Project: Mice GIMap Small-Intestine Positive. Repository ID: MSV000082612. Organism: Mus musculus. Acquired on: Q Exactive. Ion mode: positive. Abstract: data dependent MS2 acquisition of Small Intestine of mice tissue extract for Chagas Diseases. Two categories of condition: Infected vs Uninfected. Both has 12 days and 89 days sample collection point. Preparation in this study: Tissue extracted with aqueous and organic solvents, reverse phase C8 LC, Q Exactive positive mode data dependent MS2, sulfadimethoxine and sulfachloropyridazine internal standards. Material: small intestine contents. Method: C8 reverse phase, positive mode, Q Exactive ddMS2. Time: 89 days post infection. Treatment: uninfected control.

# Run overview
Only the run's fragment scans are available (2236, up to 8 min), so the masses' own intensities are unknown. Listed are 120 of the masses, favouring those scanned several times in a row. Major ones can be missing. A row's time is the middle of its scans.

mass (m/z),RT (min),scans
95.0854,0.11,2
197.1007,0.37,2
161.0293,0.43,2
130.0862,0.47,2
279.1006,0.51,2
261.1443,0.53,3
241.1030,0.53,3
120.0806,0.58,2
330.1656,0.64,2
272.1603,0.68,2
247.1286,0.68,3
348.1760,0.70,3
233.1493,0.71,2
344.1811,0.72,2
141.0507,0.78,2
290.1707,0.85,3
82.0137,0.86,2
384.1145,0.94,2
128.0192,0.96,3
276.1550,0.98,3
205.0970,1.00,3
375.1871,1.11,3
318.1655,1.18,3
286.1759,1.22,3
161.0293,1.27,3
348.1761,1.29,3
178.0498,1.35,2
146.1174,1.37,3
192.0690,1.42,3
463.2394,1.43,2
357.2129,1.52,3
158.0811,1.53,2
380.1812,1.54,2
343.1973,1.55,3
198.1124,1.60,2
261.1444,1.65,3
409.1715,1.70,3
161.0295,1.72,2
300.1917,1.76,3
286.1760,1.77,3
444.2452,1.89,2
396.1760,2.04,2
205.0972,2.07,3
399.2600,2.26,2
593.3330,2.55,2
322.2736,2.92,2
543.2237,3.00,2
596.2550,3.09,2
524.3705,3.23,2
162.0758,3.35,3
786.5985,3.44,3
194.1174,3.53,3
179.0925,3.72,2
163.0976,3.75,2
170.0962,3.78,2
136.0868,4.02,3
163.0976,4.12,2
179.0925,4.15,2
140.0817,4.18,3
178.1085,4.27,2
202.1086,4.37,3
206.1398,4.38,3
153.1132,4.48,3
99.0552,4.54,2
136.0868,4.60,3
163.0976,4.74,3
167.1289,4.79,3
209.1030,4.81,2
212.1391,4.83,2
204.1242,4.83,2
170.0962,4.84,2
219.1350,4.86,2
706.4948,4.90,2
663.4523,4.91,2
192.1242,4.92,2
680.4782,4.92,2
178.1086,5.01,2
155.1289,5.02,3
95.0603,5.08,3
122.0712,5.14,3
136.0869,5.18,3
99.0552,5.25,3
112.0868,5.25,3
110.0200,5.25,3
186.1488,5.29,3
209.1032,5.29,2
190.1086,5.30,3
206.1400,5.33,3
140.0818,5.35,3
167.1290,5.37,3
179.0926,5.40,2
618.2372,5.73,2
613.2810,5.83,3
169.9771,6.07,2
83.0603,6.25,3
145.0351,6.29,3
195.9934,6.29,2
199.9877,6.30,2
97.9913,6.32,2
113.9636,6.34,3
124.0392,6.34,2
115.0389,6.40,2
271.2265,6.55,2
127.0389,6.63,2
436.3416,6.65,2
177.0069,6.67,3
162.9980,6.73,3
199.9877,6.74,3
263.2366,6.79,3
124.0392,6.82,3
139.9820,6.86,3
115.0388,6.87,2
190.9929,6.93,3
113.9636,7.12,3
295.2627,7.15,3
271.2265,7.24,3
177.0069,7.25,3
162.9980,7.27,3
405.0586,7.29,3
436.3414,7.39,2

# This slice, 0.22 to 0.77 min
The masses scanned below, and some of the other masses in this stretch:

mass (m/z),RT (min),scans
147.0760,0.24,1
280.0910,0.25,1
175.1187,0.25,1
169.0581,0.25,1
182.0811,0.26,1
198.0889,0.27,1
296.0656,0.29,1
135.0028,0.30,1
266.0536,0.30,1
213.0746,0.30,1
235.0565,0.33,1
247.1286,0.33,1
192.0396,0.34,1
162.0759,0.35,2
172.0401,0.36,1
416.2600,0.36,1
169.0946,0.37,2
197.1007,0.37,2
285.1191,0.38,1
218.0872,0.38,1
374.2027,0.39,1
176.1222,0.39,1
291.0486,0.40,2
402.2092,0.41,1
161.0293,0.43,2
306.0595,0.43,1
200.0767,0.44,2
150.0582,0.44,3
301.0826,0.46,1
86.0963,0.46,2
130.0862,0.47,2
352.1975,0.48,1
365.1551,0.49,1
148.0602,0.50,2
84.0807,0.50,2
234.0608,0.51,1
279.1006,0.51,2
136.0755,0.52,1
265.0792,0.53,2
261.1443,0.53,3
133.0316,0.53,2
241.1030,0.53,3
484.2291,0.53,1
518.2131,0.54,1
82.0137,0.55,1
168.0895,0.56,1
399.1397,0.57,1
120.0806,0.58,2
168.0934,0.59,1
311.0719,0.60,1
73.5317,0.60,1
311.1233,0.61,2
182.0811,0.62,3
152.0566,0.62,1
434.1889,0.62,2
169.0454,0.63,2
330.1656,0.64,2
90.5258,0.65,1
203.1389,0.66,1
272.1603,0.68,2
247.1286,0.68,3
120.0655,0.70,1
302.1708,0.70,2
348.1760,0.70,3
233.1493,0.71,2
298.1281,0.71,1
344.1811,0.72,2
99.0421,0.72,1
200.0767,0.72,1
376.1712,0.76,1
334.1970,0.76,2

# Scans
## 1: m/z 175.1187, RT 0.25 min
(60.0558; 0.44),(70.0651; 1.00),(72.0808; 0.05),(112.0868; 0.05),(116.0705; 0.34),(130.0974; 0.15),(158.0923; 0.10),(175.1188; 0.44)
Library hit: Arginine; C6H14N4O2; [M+H]+; N=C(N)NCCCC(N)C(=O)O.
Fragment ions: 70.0651 = C4H8N+ loss of C2H7N3O2; 72.0808 = C4H10N+ loss of C2H5N3O2; 112.0868 = C5H10N3+ loss of CH5NO2; 116.0705 = C5H10NO2+ from *CCCC(N)C(=O)O; 130.0974 = C5H12N3O+ loss of CH3NO; 158.0923 = C6H12N3O2+ loss of NH3; 175.1188 = C6H15N4O2+ (precursor)

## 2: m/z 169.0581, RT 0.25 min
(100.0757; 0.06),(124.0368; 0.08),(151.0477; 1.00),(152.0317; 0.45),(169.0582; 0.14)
C5H10N2O3, seen as [M+Na]+; assigned to Glutamine, NC(=O)CCC(N)C(=O)O. Confidence 0.94.
Fragment ions: 100.0757 = C5H10NO+ loss of NNaO2; 124.0368 = C4H7NNaO2+ loss of CH3NO; 151.0477 = C5H8N2NaO2+ loss of H2O; 152.0317 = C5H7NNaO3+ loss of NH3; 169.0582 = C5H10N2NaO3+ (precursor)
Possible structures for C5H10N2O3 [M+Na]+ (probability): Glutamine, NC(=O)CCC(N)C(=O)O: 0.94; not listed: 0.06

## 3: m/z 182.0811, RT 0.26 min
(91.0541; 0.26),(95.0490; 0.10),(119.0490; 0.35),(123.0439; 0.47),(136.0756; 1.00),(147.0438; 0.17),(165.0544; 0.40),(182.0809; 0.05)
Ion formula C9H12NO3+; adduct and structure open. Confidence 1.00.
Fragment ions: 91.0541 = C7H7+ loss of C2H5NO3; 95.0490 = C6H7O+ loss of C3H5NO2; 119.0490 = C8H7O+ loss of CH5NO2; 123.0439 = C7H7O2+ loss of C2H5NO; 136.0756 = C8H10NO+ loss of CH2O2; 147.0438 = C9H7O2+ loss of H2O + NH3; 165.0544 = C9H9O3+ loss of NH3; 182.0809 = C9H12NO3+ (precursor)

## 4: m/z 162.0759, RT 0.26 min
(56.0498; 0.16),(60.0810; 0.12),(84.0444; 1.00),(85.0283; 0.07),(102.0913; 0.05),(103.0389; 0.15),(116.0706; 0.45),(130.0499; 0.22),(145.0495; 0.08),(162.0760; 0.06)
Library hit: Glutamic acid gamma methyl ester; C6H11NO4; [M+H]+; C(N)(CCC(=O)OC)C(=O)O.
Fragment ions: 56.0498 = C3H6N+ loss of C3H6O4; 84.0444 = C4H6NO+ loss of C2H6O3; 85.0283 = C4H5O2+ loss of C2H7NO2; 103.0389 = C4H7O3+ loss of C2H5NO; 116.0706 = C5H10NO2+ loss of CH2O2; 130.0499 = C5H8NO3+ loss of CH4O; 145.0495 = C6H9O4+ loss of NH3; 162.0760 = C6H12NO4+ (precursor)

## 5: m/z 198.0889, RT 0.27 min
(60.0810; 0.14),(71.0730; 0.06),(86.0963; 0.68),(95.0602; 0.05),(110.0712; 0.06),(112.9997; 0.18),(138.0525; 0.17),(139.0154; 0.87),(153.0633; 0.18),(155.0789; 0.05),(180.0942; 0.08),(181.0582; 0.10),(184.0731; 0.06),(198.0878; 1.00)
Ion formula C6H17NO4P+; adduct and structure open. Confidence 1.00.
Fragment ions: 60.0810 = C3H10N+ loss of C3H7O4P; 86.0963 = C5H12N+ loss of CH5O4P; 112.9997 = CH6O4P+ loss of C5H11N; 139.0154 = C3H8O4P+ loss of C3H9N; 184.0731 = C5H15NO4P+ loss of CH2; 198.0878 = C6H17NO4P+ (precursor)

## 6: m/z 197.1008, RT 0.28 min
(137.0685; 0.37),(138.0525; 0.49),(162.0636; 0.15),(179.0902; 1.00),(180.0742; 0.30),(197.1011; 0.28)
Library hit: Arginine; C6H14N4O2; [M+Na]+; N=C(N)NCCCC(N)C(=O)O.
Fragment ions: 137.0685 = C5H10N2NaO+ loss of CH4N2O; 138.0525 = C5H9NNaO2+ loss of CH5N3; 179.0902 = C6H12N4NaO+ loss of H2O; 180.0742 = C6H11N3NaO2+ loss of NH3; 197.1011 = C6H14N4NaO2+ (precursor)

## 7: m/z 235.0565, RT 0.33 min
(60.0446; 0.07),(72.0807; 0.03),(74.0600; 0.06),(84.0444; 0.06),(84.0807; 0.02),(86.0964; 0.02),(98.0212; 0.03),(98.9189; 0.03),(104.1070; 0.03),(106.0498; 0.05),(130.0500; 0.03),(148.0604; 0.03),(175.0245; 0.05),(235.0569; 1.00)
Ion formula C6H13KN4NaO2+; adduct and structure open. This ion alone may not settle the call. Confidence 0.97.
Fragment ions: 60.0446 = C2H6NO+ loss of C4H7KN3NaO; 72.0807 = C4H10N+ loss of C2H3KN3NaO2; 74.0600 = C3H8NO+ loss of C3H5KN3NaO; 84.0444 = C4H6NO+ loss of C2H7KN3NaO; 84.0807 = C5H10N+ loss of CH3KN3NaO2; 86.0964 = C5H12N+ loss of CHKN3NaO2; 98.0212 = C2H5NNaO2+ loss of C4H8KN3; 175.0245 = C5H9KN2NaO+ loss of CH4N2O; 235.0569 = C6H13KN4NaO2+ (precursor)

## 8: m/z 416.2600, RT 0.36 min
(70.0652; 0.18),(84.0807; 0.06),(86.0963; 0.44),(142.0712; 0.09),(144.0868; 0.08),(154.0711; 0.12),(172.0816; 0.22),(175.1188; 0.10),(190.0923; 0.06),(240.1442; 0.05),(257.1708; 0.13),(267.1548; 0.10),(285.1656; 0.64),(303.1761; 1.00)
Small ions: 86.0963 C5H12N+, 84.0807 C5H10N+, 70.0652 C4H8N+.

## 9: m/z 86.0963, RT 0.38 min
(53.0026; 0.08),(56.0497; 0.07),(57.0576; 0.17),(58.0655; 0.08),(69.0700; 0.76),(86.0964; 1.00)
Ion formula C5H12N+; adduct and structure open. Possibly formed in the source. Confidence 1.00.
Fragment ions: 56.0497 = C3H6N+ loss of C2H6; 58.0655 = C3H8N+ loss of C2H4; 69.0700 = C5H9+ loss of NH3; 86.0964 = C5H12N+ (precursor)

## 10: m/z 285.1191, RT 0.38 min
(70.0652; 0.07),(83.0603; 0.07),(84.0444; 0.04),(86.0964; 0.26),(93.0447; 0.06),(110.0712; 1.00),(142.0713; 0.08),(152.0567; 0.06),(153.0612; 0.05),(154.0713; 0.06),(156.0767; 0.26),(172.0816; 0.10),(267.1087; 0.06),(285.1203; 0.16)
Likely formula C11H16N4O5 ([M+H]+, ion C11H17N4O5+). Confidence 0.94.
Fragment ions: 70.0652 = C4H8N+; 83.0603 = C4H7N2+; 84.0444 = C4H6NO+; 86.0964 = C5H12N+ loss of C6H5N3O5; 93.0447 = C5H5N2+ loss of C6H12N2O5; 110.0712 = C5H8N3+ loss of C6H9NO5; 154.0713 = C4H12NO5+ loss of C7H5N3; 156.0767 = C6H10N3O2+ loss of C5H7NO3; 267.1087 = C11H15N4O4+ loss of H2O; 285.1203 = C11H17N4O5+ (precursor)
Possible structures for C11H16N4O5 [M+H]+ (probability): Glutamylhistidine, NC(CCC(=O)O)C(=O)NC(Cc1c[nH]cn1)C(=O)O: 0.22; not listed: 0.78

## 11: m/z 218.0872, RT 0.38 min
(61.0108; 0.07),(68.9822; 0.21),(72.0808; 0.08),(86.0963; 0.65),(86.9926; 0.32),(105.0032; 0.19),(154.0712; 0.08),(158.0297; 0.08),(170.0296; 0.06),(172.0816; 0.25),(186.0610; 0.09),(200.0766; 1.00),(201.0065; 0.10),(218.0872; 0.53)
Losses from the precursor: H2O to 200.0766, CH2O2 to 172.0816.

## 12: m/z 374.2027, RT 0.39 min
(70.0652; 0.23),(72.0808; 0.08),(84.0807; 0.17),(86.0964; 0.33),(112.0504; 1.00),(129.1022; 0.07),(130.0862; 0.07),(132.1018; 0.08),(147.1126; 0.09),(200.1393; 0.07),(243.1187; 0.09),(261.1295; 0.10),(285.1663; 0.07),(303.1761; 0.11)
Likely formula C15H27N5O6 ([M+H]+, ion C15H28N5O6+). A better scan would help confirm this. Confidence 0.88.
Fragment ions: 70.0652 = C4H8N+; 72.0808 = C4H10N+; 84.0807 = C5H10N+; 86.0964 = C5H12N+; 112.0504 = C4H6N3O+; 129.1022 = C6H13N2O+; 130.0862 = C6H12NO2+; 132.1018 = C6H14NO2+; 147.1126 = C6H15N2O2+; 200.1393 = C9H18N3O2+ loss of C6H10N2O4

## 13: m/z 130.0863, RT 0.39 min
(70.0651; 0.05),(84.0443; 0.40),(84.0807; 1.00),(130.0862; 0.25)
Ion formula C6H12NO2+; adduct and structure open. Confidence 1.00.
Fragment ions: 70.0651 = C4H8N+ loss of C2H4O2; 84.0443 = C4H6NO+ loss of C2H6O; 84.0807 = C5H10N+ loss of CH2O2; 130.0862 = C6H12NO2+ (precursor)

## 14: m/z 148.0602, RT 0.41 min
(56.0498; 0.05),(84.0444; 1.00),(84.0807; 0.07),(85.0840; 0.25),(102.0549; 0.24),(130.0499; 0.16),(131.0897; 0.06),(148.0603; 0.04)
[M+H]+ of glutamic acid (C5H9NO4); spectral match. C(=O)(O)CCC(N)C(=O)O.
Fragment ions: 56.0498 = C3H6N+ loss of C2H4O4; 84.0444 = C4H6NO+ loss of CH2O2 + H2O; 102.0549 = C4H8NO2+ loss of CH2O2; 130.0499 = C5H8NO3+ loss of H2O; 148.0603 = C5H10NO4+ (precursor)

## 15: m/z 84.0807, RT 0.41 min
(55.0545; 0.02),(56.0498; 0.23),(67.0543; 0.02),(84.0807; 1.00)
Ion formula C5H10N+; adduct and structure open. Confidence 1.00.
Fragment ions: 55.0545 = C4H7+ loss of CH3N; 56.0498 = C3H6N+ loss of C2H4; 67.0543 = C5H7+ loss of NH3; 84.0807 = C5H10N+ (precursor)

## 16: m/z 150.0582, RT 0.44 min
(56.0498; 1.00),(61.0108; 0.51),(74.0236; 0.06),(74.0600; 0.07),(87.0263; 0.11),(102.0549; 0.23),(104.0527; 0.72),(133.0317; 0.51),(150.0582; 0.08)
C5H11NO2S, seen as [M+H]+. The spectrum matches Methionine, CSCCC(N)C(=O)O (MSI level 2).
Fragment ions: 56.0498 = C3H6N+ loss of C2H6O2S; 61.0108 = C2H5S+ loss of C3H7NO2; 74.0236 = C2H4NO2+ loss of C3H8S; 74.0600 = C3H8NO+ loss of C2H4OS; 87.0263 = C4H7S+ loss of CH5NO2; 102.0549 = C4H8NO2+ loss of CH4S; 104.0527 = C4H10NS+ loss of CH2O2; 133.0317 = C5H9O2S+ loss of NH3; 150.0582 = C5H12NO2S+ (precursor)

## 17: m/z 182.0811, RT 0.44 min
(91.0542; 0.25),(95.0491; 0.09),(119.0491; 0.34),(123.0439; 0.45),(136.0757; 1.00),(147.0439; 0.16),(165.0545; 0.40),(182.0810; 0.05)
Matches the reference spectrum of Tyrosine. Formula C9H11NO3, ion [M+H]+, structure NC(Cc1ccc(O)cc1)C(=O)O.
Fragment ions: 91.0542 = C7H7+ loss of C2H5NO3; 95.0491 = C6H7O+ loss of C3H5NO2; 119.0491 = C8H7O+ loss of CH5NO2; 123.0439 = C7H7O2+ loss of C2H5NO; 136.0757 = C8H10NO+ loss of CH2O2; 147.0439 = C9H7O2+ loss of H2O + NH3; 165.0545 = C9H9O3+ loss of NH3; 182.0810 = C9H12NO3+ (precursor)

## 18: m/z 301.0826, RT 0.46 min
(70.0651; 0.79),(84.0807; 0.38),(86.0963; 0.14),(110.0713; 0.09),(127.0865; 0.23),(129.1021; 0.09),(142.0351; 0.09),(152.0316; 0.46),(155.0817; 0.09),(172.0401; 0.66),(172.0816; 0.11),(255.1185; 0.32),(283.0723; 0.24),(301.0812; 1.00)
[M+Na]+ of C10H18N2O5S; a weak lead is gamma-Glutamylmethionine, CSCCC(NC(=O)CCC(N)C(=O)O)C(=O)O or something close to it. Confidence 0.69. Class: Carboxylic acids and derivatives. This ion alone may not settle the call.
Fragment ions: 70.0651 = C4H8N+; 84.0807 = C5H10N+; 86.0963 = C5H12N+; 127.0865 = C6H11N2O+ loss of C4H7NaO4S; 129.1021 = C6H13N2O+ loss of C4H5NaO4S; 152.0316 = C5H7NNaO3+ loss of C5H11NO2S; 155.0817 = C7H11N2O2+ loss of C3H7NaO3S; 172.0401 = C5H11NNaO2S+ loss of C5H7NO3; 283.0723 = C10H16N2NaO4S+ loss of H2O; 301.0812 = C10H18N2NaO5S+ (precursor)

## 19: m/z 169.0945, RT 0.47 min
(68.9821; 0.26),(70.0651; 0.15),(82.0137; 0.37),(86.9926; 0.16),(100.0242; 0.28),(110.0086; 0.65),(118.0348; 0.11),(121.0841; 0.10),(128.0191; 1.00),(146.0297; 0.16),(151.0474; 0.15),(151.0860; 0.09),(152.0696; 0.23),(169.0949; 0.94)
Reads as magnesium adduct ion (MgC7H15NO2+). Confidence 0.58.

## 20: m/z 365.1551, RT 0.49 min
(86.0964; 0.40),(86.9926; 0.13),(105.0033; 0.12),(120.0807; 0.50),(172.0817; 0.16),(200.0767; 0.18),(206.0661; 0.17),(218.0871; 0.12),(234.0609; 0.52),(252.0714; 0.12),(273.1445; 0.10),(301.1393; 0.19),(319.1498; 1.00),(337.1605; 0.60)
Losses from the precursor: CO to 337.1605, CH2O2 to 319.1498, CH2O2 + H2O to 301.1393. Small ions: 120.0807 C8H10N+, 86.0964 C5H12N+.

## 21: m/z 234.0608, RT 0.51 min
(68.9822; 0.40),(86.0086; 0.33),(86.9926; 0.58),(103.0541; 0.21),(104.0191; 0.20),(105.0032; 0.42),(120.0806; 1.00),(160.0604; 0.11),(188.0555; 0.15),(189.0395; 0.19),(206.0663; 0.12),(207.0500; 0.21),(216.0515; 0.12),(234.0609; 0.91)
Losses from the precursor: HCN to 207.0500, CO to 206.0663, CH3NO to 189.0395, CH2O2 to 188.0555. Small ions: 160.0604 C6H10NO4+.

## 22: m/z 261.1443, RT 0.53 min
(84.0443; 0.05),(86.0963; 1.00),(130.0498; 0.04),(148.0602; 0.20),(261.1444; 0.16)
Leu-Glu, C11H20N2O5, [M+H]+, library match (level 2). SMILES CC(C)CC(N)C(=O)NC(CCC(=O)O)C(=O)O The spectrum does not separate it from Isoleucylglutamate (CCC(C)C(N)C(=O)NC(CCC(=O)O)C(=O)O).
Fragment ions: 84.0443 = C4H6NO+ loss of C7H15NO4; 86.0963 = C5H12N+ loss of C6H9NO5; 130.0498 = C5H8NO3+ loss of C6H13NO2; 148.0602 = C5H10NO4+ loss of C6H11NO; 261.1444 = C11H21N2O5+ (precursor)

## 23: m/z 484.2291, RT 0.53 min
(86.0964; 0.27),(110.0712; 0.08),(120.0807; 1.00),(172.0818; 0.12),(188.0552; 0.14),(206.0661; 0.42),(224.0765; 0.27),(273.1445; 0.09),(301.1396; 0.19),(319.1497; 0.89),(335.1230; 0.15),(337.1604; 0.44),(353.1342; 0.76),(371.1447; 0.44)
Ranked ion formulas (unconfirmed): C22H34N3O9+ 0.11. Small ions: 120.0807 C8H10N+, 110.0712 C5H8N3+, 86.0964 C5H12N+.

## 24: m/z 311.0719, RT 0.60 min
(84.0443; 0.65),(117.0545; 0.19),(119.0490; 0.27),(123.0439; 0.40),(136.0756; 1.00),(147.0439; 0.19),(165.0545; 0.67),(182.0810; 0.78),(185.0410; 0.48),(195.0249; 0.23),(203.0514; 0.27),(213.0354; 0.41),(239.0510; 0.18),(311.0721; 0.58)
Small ions: 123.0439 C7H7O2+, 117.0545 C5H9O3+, 84.0443 C4H6NO+.

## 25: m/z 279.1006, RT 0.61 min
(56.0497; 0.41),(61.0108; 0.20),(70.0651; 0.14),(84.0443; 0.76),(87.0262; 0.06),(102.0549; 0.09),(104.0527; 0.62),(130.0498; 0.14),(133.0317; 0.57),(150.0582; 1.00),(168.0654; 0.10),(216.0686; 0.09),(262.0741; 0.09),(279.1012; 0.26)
Appears at about the same time as scan 18, and the two masses fit one molecule, C10H18N2O5S, as [M+Na]+ there and [M+H]+ here. Level 2: gamma-Glutamylmethionine | C10H18N2O5S | [M+H]+ | CSCCC(NC(=O)CCC(N)C(=O)O)C(=O)O.
Fragment ions: 56.0497 = C3H6N+; 61.0108 = C2H5S+; 84.0443 = C4H6NO+ loss of C6H13NO4S; 87.0262 = C4H7S+ loss of C6H12N2O5; 102.0549 = C4H8NO2+ from *CCC(N)C(=O)O; 104.0527 = C4H10NS+ loss of C6H9NO5; 130.0498 = C5H8NO3+ from *C(=O)CCC(N)C(=O)O; 133.0317 = C5H9O2S+ from *C(CCSC)C(=O)O; 150.0582 = C5H12NO2S+ from *NC(CCSC)C(=O)O; 168.0654 = C8H10NO3+; 216.0686 = C9H14NO3S+ loss of CH5NO2; 262.0741 = C10H16NO5S+ loss of NH3; 279.1012 = C10H19N2O5S+ (precursor)

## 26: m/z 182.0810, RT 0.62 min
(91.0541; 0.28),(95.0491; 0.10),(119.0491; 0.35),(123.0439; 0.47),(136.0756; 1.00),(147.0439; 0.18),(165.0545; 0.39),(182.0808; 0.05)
Ion formula C9H12NO3+; adduct and structure open. Confidence 1.00. Class: Carboxylic acids and derivatives.
Fragment ions: 91.0541 = C7H7+ loss of C2H5NO3; 95.0491 = C6H7O+ loss of C3H5NO2; 119.0491 = C8H7O+ loss of CH5NO2; 123.0439 = C7H7O2+ loss of C2H5NO; 136.0756 = C8H10NO+ loss of CH2O2; 147.0439 = C9H7O2+ loss of H2O + NH3; 165.0545 = C9H9O3+ loss of NH3; 182.0808 = C9H12NO3+ (precursor)

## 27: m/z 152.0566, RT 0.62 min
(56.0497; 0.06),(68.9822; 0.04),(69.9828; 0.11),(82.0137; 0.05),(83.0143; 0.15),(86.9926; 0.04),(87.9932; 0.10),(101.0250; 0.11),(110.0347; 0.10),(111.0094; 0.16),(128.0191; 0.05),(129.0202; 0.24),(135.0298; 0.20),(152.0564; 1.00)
Ion formula C5H6N5O+; adduct and structure open.

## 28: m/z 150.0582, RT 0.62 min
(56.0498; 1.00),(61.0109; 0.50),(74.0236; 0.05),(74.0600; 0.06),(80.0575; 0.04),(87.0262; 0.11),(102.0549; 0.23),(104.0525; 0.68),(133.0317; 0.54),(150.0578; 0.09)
C5H11NO2S, seen as [M+H]+. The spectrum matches Methionine, CSCCC(N)C(=O)O (MSI level 2).
Fragment ions: 56.0498 = C3H6N+ loss of C2H6O2S; 61.0109 = C2H5S+ loss of C3H7NO2; 74.0236 = C2H4NO2+ loss of C3H8S; 74.0600 = C3H8NO+ loss of C2H4OS; 87.0262 = C4H7S+ loss of CH5NO2; 102.0549 = C4H8NO2+ loss of CH4S; 104.0525 = C4H10NS+ loss of CH2O2; 133.0317 = C5H9O2S+ loss of NH3; 150.0578 = C5H12NO2S+ (precursor)

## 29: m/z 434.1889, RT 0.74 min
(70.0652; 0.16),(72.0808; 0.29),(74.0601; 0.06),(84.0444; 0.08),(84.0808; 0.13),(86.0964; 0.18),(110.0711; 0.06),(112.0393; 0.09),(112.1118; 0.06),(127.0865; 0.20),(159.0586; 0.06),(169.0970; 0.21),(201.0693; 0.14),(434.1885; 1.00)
Likely formula C17H31N5O4S2 ([M+H]+, ion C17H32N5O4S2+). A better scan would help confirm this. Confidence 0.77.
Fragment ions: 70.0652 = C4H8N+; 72.0808 = C4H10N+; 74.0601 = C3H8NO+; 84.0444 = C4H6NO+; 84.0808 = C5H10N+; 86.0964 = C5H12N+; 110.0711 = C5H8N3+; 112.0393 = C5H6NO2+; 112.1118 = C7H14N+; 127.0865 = C6H11N2O+; 159.0586 = C6H11N2OS+; 169.0970 = C8H13N2O2+; 434.1885 = C17H32N5O4S2+ (precursor)

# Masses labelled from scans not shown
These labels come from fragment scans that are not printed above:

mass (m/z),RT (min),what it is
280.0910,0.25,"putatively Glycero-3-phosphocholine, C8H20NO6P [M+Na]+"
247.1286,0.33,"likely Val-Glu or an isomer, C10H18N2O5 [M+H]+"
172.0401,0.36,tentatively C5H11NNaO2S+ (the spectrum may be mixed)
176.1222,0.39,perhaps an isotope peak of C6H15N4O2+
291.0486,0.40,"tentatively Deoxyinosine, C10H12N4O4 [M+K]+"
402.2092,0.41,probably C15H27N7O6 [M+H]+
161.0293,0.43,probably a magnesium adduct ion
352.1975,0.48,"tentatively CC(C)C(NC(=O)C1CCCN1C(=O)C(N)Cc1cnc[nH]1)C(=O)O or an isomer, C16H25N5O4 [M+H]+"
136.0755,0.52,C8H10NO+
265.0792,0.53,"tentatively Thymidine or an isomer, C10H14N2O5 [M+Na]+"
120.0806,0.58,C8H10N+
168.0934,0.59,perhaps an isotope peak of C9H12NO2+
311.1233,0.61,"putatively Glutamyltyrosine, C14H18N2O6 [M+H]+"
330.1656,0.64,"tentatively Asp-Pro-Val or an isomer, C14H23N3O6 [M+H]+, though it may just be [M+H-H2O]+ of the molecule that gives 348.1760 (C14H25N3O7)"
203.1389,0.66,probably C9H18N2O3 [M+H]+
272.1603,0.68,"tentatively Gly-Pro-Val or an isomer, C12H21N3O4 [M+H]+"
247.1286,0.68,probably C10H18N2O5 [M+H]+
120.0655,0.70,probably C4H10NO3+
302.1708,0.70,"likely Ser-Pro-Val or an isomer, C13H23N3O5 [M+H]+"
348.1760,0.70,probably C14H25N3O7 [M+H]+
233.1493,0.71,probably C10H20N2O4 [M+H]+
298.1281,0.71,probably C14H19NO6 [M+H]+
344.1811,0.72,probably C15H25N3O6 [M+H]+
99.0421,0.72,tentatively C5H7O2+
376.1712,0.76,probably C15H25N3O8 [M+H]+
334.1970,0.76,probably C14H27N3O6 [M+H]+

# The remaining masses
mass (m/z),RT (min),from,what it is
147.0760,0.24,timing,probably [M+H]+ of the molecule that gives 169.0581 (Glutamine)
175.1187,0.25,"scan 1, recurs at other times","putatively Arginine, C6H14N4O2 [M+H]+ (perhaps background, or a peak's tail)"
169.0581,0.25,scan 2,"Glutamine, C5H10N2O3 [M+Na]+"
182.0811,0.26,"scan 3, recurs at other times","C9H12NO3+ (perhaps background, or a peak's tail)"
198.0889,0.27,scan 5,C6H17NO4P+
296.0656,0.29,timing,probably [M+K]+ of the molecule that gives 280.0910 (putatively Glycero-3-phosphocholine)
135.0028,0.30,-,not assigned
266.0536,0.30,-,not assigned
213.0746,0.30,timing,probably [M+K]+ of the molecule that gives 197.1007 (putatively Arginine)
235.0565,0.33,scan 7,probably C6H13KN4NaO2+
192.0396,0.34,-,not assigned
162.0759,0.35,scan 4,"putatively Glutamic acid gamma methyl ester, C6H11NO4 [M+H]+"
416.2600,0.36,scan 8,not assigned
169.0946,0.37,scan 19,probably a magnesium adduct ion
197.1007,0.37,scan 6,"putatively Arginine, C6H14N4O2 [M+Na]+"
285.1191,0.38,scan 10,probably C11H16N4O5 [M+H]+
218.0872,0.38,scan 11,not assigned
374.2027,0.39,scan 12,probably C15H27N5O6 [M+H]+
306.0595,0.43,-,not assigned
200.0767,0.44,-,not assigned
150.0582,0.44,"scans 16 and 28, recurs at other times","putatively Methionine, C5H11NO2S [M+H]+ (perhaps background, or a peak's tail)"
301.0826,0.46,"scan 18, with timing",probably [M+Na]+ of the molecule that gives 279.1006 (putatively gamma-Glutamylmethionine)
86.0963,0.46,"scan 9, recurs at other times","C5H12N+ (perhaps background, or a peak's tail)"
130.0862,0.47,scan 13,C6H12NO2+
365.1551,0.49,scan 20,not assigned
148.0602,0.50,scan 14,"putatively glutamic acid, C5H9NO4 [M+H]+"
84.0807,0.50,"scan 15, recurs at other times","C5H10N+ (perhaps background, or a peak's tail)"
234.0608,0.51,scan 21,not assigned
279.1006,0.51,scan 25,"putatively gamma-Glutamylmethionine, C10H18N2O5S [M+H]+"
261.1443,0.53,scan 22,"putatively Leu-Glu or an isomer, C11H20N2O5 [M+H]+"
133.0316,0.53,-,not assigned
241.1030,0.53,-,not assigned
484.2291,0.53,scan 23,not assigned
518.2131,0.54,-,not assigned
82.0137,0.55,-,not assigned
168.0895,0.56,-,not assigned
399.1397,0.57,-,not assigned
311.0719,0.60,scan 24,not assigned
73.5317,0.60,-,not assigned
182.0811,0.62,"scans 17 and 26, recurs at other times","putatively Tyrosine, C9H11NO3 [M+H]+ (perhaps background, or a peak's tail)"
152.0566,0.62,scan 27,probably C5H6N5O+
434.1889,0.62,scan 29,probably C17H31N5O4S2 [M+H]+
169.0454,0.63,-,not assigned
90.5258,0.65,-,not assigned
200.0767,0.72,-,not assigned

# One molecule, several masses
- At 0.25 min, 2 masses probably come from one molecule, putatively Glycero-3-phosphocholine (C8H20NO6P): 280.0910 [M+Na]+ and 296.0656 [M+K]+.
- At 0.25 min, 2 masses probably come from one molecule, Glutamine (C5H10N2O3): 169.0581 [M+Na]+ and 147.0760 [M+H]+.
- At 0.37 min, 2 masses probably come from one molecule, putatively Arginine (C6H14N4O2): 197.1007 [M+Na]+ and 213.0746 [M+K]+.
- At 0.51 min, 2 masses probably come from one molecule, putatively gamma-Glutamylmethionine (C10H18N2O5S): 279.1006 [M+H]+ and 301.0826 [M+Na]+.